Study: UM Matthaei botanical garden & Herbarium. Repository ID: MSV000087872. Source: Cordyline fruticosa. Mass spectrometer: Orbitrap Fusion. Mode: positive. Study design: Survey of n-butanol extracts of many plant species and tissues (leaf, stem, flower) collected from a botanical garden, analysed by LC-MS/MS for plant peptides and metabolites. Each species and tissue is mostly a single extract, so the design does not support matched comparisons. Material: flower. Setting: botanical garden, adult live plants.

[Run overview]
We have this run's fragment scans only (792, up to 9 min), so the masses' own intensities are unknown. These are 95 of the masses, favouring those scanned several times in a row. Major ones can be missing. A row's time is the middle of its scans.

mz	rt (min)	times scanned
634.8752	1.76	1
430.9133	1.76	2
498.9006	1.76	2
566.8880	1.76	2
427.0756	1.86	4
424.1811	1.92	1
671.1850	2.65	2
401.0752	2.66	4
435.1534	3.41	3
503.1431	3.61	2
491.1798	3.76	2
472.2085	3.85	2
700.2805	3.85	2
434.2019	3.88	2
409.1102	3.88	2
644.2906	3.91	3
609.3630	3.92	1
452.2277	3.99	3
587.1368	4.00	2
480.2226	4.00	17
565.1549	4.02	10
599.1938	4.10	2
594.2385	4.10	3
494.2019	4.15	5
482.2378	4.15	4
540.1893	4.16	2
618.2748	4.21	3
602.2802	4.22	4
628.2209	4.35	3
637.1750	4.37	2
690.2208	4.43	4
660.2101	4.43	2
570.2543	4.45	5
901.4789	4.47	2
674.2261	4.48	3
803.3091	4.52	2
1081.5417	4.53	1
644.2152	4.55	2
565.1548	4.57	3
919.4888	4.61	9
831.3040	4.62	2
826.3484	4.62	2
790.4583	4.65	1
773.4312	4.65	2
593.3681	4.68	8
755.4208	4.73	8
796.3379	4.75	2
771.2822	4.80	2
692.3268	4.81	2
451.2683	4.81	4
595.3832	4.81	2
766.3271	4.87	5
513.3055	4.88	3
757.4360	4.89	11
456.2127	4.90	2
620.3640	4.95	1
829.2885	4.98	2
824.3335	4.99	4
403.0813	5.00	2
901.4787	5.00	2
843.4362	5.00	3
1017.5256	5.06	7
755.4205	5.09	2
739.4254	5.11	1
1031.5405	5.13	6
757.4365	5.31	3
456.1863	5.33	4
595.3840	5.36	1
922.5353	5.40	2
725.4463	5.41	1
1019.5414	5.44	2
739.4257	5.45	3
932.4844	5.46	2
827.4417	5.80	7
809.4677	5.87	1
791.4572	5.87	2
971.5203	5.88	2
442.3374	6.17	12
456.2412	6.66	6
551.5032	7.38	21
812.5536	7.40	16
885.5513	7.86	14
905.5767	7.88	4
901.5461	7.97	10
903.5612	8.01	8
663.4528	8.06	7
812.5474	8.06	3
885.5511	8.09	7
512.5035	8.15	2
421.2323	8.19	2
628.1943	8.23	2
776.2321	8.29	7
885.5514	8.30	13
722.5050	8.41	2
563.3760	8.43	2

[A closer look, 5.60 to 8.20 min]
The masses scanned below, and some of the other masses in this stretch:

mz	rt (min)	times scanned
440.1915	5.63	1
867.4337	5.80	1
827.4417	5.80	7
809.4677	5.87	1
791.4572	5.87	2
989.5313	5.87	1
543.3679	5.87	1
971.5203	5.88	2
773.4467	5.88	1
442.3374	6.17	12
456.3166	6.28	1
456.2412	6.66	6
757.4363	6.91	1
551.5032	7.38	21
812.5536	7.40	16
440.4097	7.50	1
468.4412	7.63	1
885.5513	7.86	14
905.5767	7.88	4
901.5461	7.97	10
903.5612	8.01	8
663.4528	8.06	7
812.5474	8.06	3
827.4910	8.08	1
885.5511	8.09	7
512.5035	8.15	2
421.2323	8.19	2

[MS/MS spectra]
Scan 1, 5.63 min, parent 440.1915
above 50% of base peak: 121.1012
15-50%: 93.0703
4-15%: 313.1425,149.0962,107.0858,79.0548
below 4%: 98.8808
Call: Best ion formula, uncertain: C21H30NO9+. This ion alone may not settle the call. Estimated probability 0.77.
Assigned peaks: m/z 79.0548 C6H7+; m/z 93.0703 C7H9+; m/z 107.0858 C8H11+; m/z 121.1012 C9H13+; m/z 149.0962 C10H13O+; m/z 313.1425 C19H21O4+

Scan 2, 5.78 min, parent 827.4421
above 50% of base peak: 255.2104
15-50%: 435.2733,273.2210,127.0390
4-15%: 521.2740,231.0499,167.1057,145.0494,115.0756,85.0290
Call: Ion C42H67O16+, likely [M+H]+ of C42H66O16; structure open. Estimated probability 0.88.
Assigned peaks: m/z 85.0290 C4H5O2+; m/z 115.0756 C6H11O2+; m/z 127.0390 C6H7O3+; m/z 145.0494 C6H9O4+; m/z 167.1057 C10H15O2+; m/z 231.0499 C9H11O7+; m/z 255.2104 C19H27+; m/z 273.2210 C19H29O+; m/z 435.2733 C25H39O6+; m/z 521.2740 C28H41O9+

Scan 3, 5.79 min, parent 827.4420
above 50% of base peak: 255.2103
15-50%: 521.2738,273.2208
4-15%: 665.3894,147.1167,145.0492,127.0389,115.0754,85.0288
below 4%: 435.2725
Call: Ion C42H67O16+, likely [M+H]+ of C42H66O16; structure open. Estimated probability 0.90.
Assigned peaks: m/z 85.0288 C4H5O2+; m/z 115.0754 C6H11O2+; m/z 127.0389 C6H7O3+; m/z 145.0492 C6H9O4+; m/z 147.1167 C11H15+; m/z 255.2103 C19H27+; m/z 273.2208 C19H29O+; m/z 521.2738 C28H41O9+; m/z 665.3894 C36H57O11+ loss of C6H10O5

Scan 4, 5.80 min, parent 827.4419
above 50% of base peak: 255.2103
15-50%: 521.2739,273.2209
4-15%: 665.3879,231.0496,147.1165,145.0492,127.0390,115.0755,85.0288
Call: Ion C42H67O16+, likely [M+H]+ of C42H66O16; structure open. Estimated probability 0.90.
Assigned peaks: m/z 85.0288 C4H5O2+; m/z 115.0755 C6H11O2+; m/z 127.0390 C6H7O3+; m/z 145.0492 C6H9O4+; m/z 147.1165 C11H15+; m/z 231.0496 C9H11O7+; m/z 255.2103 C19H27+; m/z 273.2209 C19H29O+; m/z 521.2739 C28H41O9+; m/z 665.3879 C36H57O11+ loss of C6H10O5

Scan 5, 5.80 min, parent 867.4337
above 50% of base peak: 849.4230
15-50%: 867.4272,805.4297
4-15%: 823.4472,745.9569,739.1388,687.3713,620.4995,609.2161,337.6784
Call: Ion C42H68NaO17+, likely [M+Na]+ of C42H68O17; structure open. Estimated probability 0.78. Class: Steroids and steroid derivatives.
Assigned peaks: m/z 609.2161 C27H38NaO14+; m/z 687.3713 C36H56NaO11+ loss of C6H12O6; m/z 805.4297 C41H66NaO14+ loss of CH2O3; m/z 823.4472 C41H68NaO15+ loss of CO2; m/z 849.4230 C42H66NaO16+ loss of H2O; m/z 867.4272 precursor

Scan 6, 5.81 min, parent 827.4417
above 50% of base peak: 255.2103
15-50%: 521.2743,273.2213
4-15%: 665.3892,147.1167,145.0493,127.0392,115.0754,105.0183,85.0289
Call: Ion C42H67O16+, likely [M+H]+ of C42H66O16; structure open. Estimated probability 0.90.
Assigned peaks: m/z 85.0289 C4H5O2+; m/z 105.0183 C3H5O4+; m/z 115.0754 C6H11O2+; m/z 127.0392 C6H7O3+; m/z 145.0493 C6H9O4+; m/z 147.1167 C11H15+; m/z 255.2103 C19H27+; m/z 273.2213 C19H29O+; m/z 521.2743 C28H41O9+; m/z 665.3892 C36H57O11+ loss of C6H10O5

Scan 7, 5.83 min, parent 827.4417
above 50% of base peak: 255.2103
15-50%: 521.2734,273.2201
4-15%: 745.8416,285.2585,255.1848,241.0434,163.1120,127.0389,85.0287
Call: Ion C42H67O16+, likely [M+H]+ of C42H66O16; structure open. Estimated probability 0.86.
Assigned peaks: m/z 85.0287 C4H5O2+; m/z 127.0389 C6H7O3+; m/z 163.1120 C11H15O+; m/z 255.2103 C19H27+; m/z 273.2201 C19H29O+; m/z 285.2585 C21H33+; m/z 521.2734 C28H41O9+

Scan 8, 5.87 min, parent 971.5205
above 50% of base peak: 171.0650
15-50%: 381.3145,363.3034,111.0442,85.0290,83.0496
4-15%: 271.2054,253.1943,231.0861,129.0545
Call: Composition C49H79O19+; not identified further. Estimated probability 0.96. Class: Steroids and steroid derivatives.
Assigned peaks: m/z 83.0496 C5H7O+; m/z 85.0290 C4H5O2+; m/z 111.0442 C6H7O2+; m/z 129.0545 C6H9O3+; m/z 171.0650 C8H11O4+; m/z 231.0861 C10H15O6+; m/z 253.1943 C19H25+; m/z 271.2054 C19H27O+; m/z 363.3034 C27H39+; m/z 381.3145 C27H41O+

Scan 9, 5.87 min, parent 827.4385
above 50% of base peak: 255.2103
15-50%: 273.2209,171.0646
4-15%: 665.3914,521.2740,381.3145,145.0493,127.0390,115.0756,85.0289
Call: Ion C42H67O16+, likely [M+H]+ of C42H66O16; structure open. Estimated probability 0.89.
Assigned peaks: m/z 85.0289 C4H5O2+; m/z 115.0756 C6H11O2+; m/z 127.0390 C6H7O3+; m/z 145.0493 C6H9O4+; m/z 171.0646 C8H11O4+; m/z 255.2103 C19H27+; m/z 273.2209 C19H29O+; m/z 381.3145 C27H41O+; m/z 521.2740 C28H41O9+; m/z 665.3914 C36H57O11+ loss of C6H10O5

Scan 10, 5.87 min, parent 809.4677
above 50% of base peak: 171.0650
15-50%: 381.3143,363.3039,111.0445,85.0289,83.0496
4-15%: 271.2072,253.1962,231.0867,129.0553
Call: Composition C43H69O14+; not identified further. Estimated probability 0.95. Class: Steroids and steroid derivatives.
Assigned peaks: m/z 83.0496 C5H7O+; m/z 85.0289 C4H5O2+; m/z 111.0445 C6H7O2+; m/z 129.0553 C6H9O3+; m/z 171.0650 C8H11O4+; m/z 231.0867 C10H15O6+; m/z 363.3039 C27H39+; m/z 381.3143 C27H41O+

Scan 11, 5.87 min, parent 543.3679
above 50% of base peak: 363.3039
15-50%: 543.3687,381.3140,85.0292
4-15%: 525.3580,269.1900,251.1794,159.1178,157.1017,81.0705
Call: Composition C33H51O6+; not identified further. Estimated probability 0.99. Class: Steroids and steroid derivatives.
Assigned peaks: m/z 81.0705 C6H9+; m/z 85.0292 C4H5O2+; m/z 157.1017 C12H13+; m/z 251.1794 C19H23+; m/z 269.1900 C19H25O+; m/z 363.3039 C27H39+ loss of C6H12O6; m/z 381.3140 C27H41O+ loss of C6H10O5; m/z 525.3580 C33H49O5+ loss of H2O; m/z 543.3687 precursor

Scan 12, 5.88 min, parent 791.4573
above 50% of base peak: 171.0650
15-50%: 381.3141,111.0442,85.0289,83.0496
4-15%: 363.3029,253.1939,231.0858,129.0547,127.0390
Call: Best ion formula, uncertain: C43H67O13+. Estimated probability 0.84. Class: Steroids and steroid derivatives.
Assigned peaks: m/z 83.0496 C5H7O+; m/z 85.0289 C4H5O2+; m/z 111.0442 C6H7O2+; m/z 127.0390 C6H7O3+; m/z 129.0547 C6H9O3+; m/z 171.0650 C8H11O4+; m/z 231.0858 C10H15O6+; m/z 253.1939 C19H25+; m/z 363.3029 C27H39+; m/z 381.3141 C27H41O+

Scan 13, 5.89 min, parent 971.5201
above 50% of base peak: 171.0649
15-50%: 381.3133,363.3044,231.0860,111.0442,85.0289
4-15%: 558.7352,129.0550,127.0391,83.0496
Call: Composition C49H79O19+; not identified further. Estimated probability 0.96. Class: Steroids and steroid derivatives.
Assigned peaks: m/z 83.0496 C5H7O+; m/z 85.0289 C4H5O2+; m/z 111.0442 C6H7O2+; m/z 127.0391 C6H7O3+; m/z 129.0550 C6H9O3+; m/z 171.0649 C8H11O4+; m/z 231.0860 C10H15O6+; m/z 363.3044 C27H39+; m/z 381.3133 C27H41O+

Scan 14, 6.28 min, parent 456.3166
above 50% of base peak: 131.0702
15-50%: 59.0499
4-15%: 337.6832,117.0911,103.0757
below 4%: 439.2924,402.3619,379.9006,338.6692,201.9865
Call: Ion C21H46NO9+, likely [M+NH4]+ of C21H42O9; structure open. Estimated probability 0.98. Class: Organooxygen compounds.
Assigned peaks: m/z 59.0499 C3H7O+; m/z 103.0757 C5H11O2+; m/z 117.0911 C6H13O2+; m/z 131.0702 C6H11O3+
Ranked candidates for C21H42O9 [M+NH4]+: CC(O)COC(C)COC(C)COC(C)COC(C)COC(C)COC(C)C(=O)O (in silico), p=0.15; CC(O)COC(C)COC(C)COC(C)COC(C)COC(C)COCCC(=O)O, p=0.05; not listed, p=0.80

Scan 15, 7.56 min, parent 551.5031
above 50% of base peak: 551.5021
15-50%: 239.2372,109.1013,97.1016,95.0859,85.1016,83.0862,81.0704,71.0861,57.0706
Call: Composition C35H67O4+; not identified further. Estimated probability 1.00. Class: Glycerolipids.
Assigned peaks: m/z 57.0706 C4H9+; m/z 71.0861 C5H11+; m/z 81.0704 C6H9+; m/z 83.0862 C6H11+; m/z 85.1016 C6H13+; m/z 95.0859 C7H11+; m/z 97.1016 C7H13+; m/z 109.1013 C8H13+; m/z 239.2372 C16H31O+; m/z 551.5021 precursor

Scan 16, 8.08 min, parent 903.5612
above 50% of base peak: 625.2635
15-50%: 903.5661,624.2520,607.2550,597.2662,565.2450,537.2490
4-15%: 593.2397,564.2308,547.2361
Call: Tentatively C=Cc1c(C)c2cc3nc(c4c5nc(cc6[nH]c(cc1[nH]2)c(C)c6CC)C(C)=C5C(=O)OC4(O)C(=O)OC)C(CCC(=O)OCC=C(C)CCCC(C)CCCC(C)CCCC(C)C)C3C or a related isomer (C55H74N4O7, [M+H]+). This scan alone may not settle the call. Estimated probability 0.57.
Assigned peaks: m/z 537.2490 C32H33N4O4+; m/z 547.2361 C33H31N4O4+; m/z 565.2450 C33H33N4O5+; m/z 593.2397 C34H33N4O6+; m/z 607.2550 C35H35N4O6+; m/z 625.2635 C35H37N4O7+; m/z 903.5661 precursor

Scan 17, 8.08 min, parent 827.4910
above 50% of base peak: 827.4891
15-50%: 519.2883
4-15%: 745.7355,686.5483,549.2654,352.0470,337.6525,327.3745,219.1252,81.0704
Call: Best ion formula, uncertain: C45H72NaO12+. This ion alone may not settle the call.

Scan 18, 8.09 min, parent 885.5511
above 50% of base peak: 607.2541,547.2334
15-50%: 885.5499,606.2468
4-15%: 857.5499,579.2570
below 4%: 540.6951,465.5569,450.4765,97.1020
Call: Tentatively Pheophytin-b, C=Cc1c(C)c2cc3nc(c4c5[nH]c(cc6nc(cc1[nH]2)C(C=O)=C6CC)c(C)c5C(=O)C4C(=O)OC)C(CCC(=O)OCC=C(C)CCCC(C)CCCC(C)CCCC(C)C)C3C or a related isomer (C55H72N4O6, [M+H]+). Estimated probability 0.66. Class: Tetrapyrroles and derivatives.
Assigned peaks: m/z 547.2334 C33H31N4O4+; m/z 579.2570 C34H35N4O5+; m/z 606.2468 C35H34N4O6+•; m/z 607.2541 C35H35N4O6+; m/z 885.5499 precursor

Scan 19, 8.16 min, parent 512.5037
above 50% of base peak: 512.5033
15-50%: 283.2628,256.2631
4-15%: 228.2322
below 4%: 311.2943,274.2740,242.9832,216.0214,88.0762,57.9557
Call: Composition C32H66NO3+; not identified further. Estimated probability 0.99.
Assigned peaks: m/z 88.0762 C4H10NO+; m/z 228.2322 C14H30NO+; m/z 256.2631 C16H34NO+; m/z 274.2740 C16H36NO2+; m/z 283.2628 C18H35O2+; m/z 311.2943 C20H39O2+; m/z 512.5033 precursor

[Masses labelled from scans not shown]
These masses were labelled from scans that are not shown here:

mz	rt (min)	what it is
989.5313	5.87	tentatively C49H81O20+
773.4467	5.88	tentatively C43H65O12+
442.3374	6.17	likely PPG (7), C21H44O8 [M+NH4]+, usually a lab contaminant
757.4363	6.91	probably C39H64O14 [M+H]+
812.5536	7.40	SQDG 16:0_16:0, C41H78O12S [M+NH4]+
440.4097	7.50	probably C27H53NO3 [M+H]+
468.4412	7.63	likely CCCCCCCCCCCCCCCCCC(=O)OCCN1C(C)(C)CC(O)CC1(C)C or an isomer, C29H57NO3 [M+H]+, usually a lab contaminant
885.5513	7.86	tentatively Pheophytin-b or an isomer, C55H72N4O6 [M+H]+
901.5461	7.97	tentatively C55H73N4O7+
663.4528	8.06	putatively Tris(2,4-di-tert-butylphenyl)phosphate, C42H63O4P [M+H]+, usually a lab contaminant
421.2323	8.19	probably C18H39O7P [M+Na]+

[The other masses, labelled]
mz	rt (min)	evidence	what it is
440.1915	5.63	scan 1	tentatively C21H30NO9+
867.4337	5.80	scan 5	probably C42H68O17 [M+Na]+
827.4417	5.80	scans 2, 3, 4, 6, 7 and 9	probably C42H66O16 [M+H]+
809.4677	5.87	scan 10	C43H69O14+
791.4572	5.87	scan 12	tentatively C43H67O13+
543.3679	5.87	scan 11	C33H51O6+
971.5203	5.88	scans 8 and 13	C49H79O19+
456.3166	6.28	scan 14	probably C21H42O9 [M+NH4]+
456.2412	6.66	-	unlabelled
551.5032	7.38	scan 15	C35H67O4+
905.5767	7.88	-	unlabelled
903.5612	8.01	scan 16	tentatively C=Cc1c(C)c2cc3nc(c4c5nc(cc6[nH]c(cc1[nH]2)c(C)c6CC)C(C)=C5C(=O)OC4(O)C(=O)OC)C(CCC(=O)OCC=C(C)CCCC(C)CCCC(C)CCCC(C)C)C3C or an isomer, C55H74N4O7 [M+H]+
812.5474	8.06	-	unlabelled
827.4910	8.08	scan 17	tentatively C45H72NaO12+
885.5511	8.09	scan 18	tentatively Pheophytin-b or an isomer, C55H72N4O6 [M+H]+
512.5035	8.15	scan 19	C32H66NO3+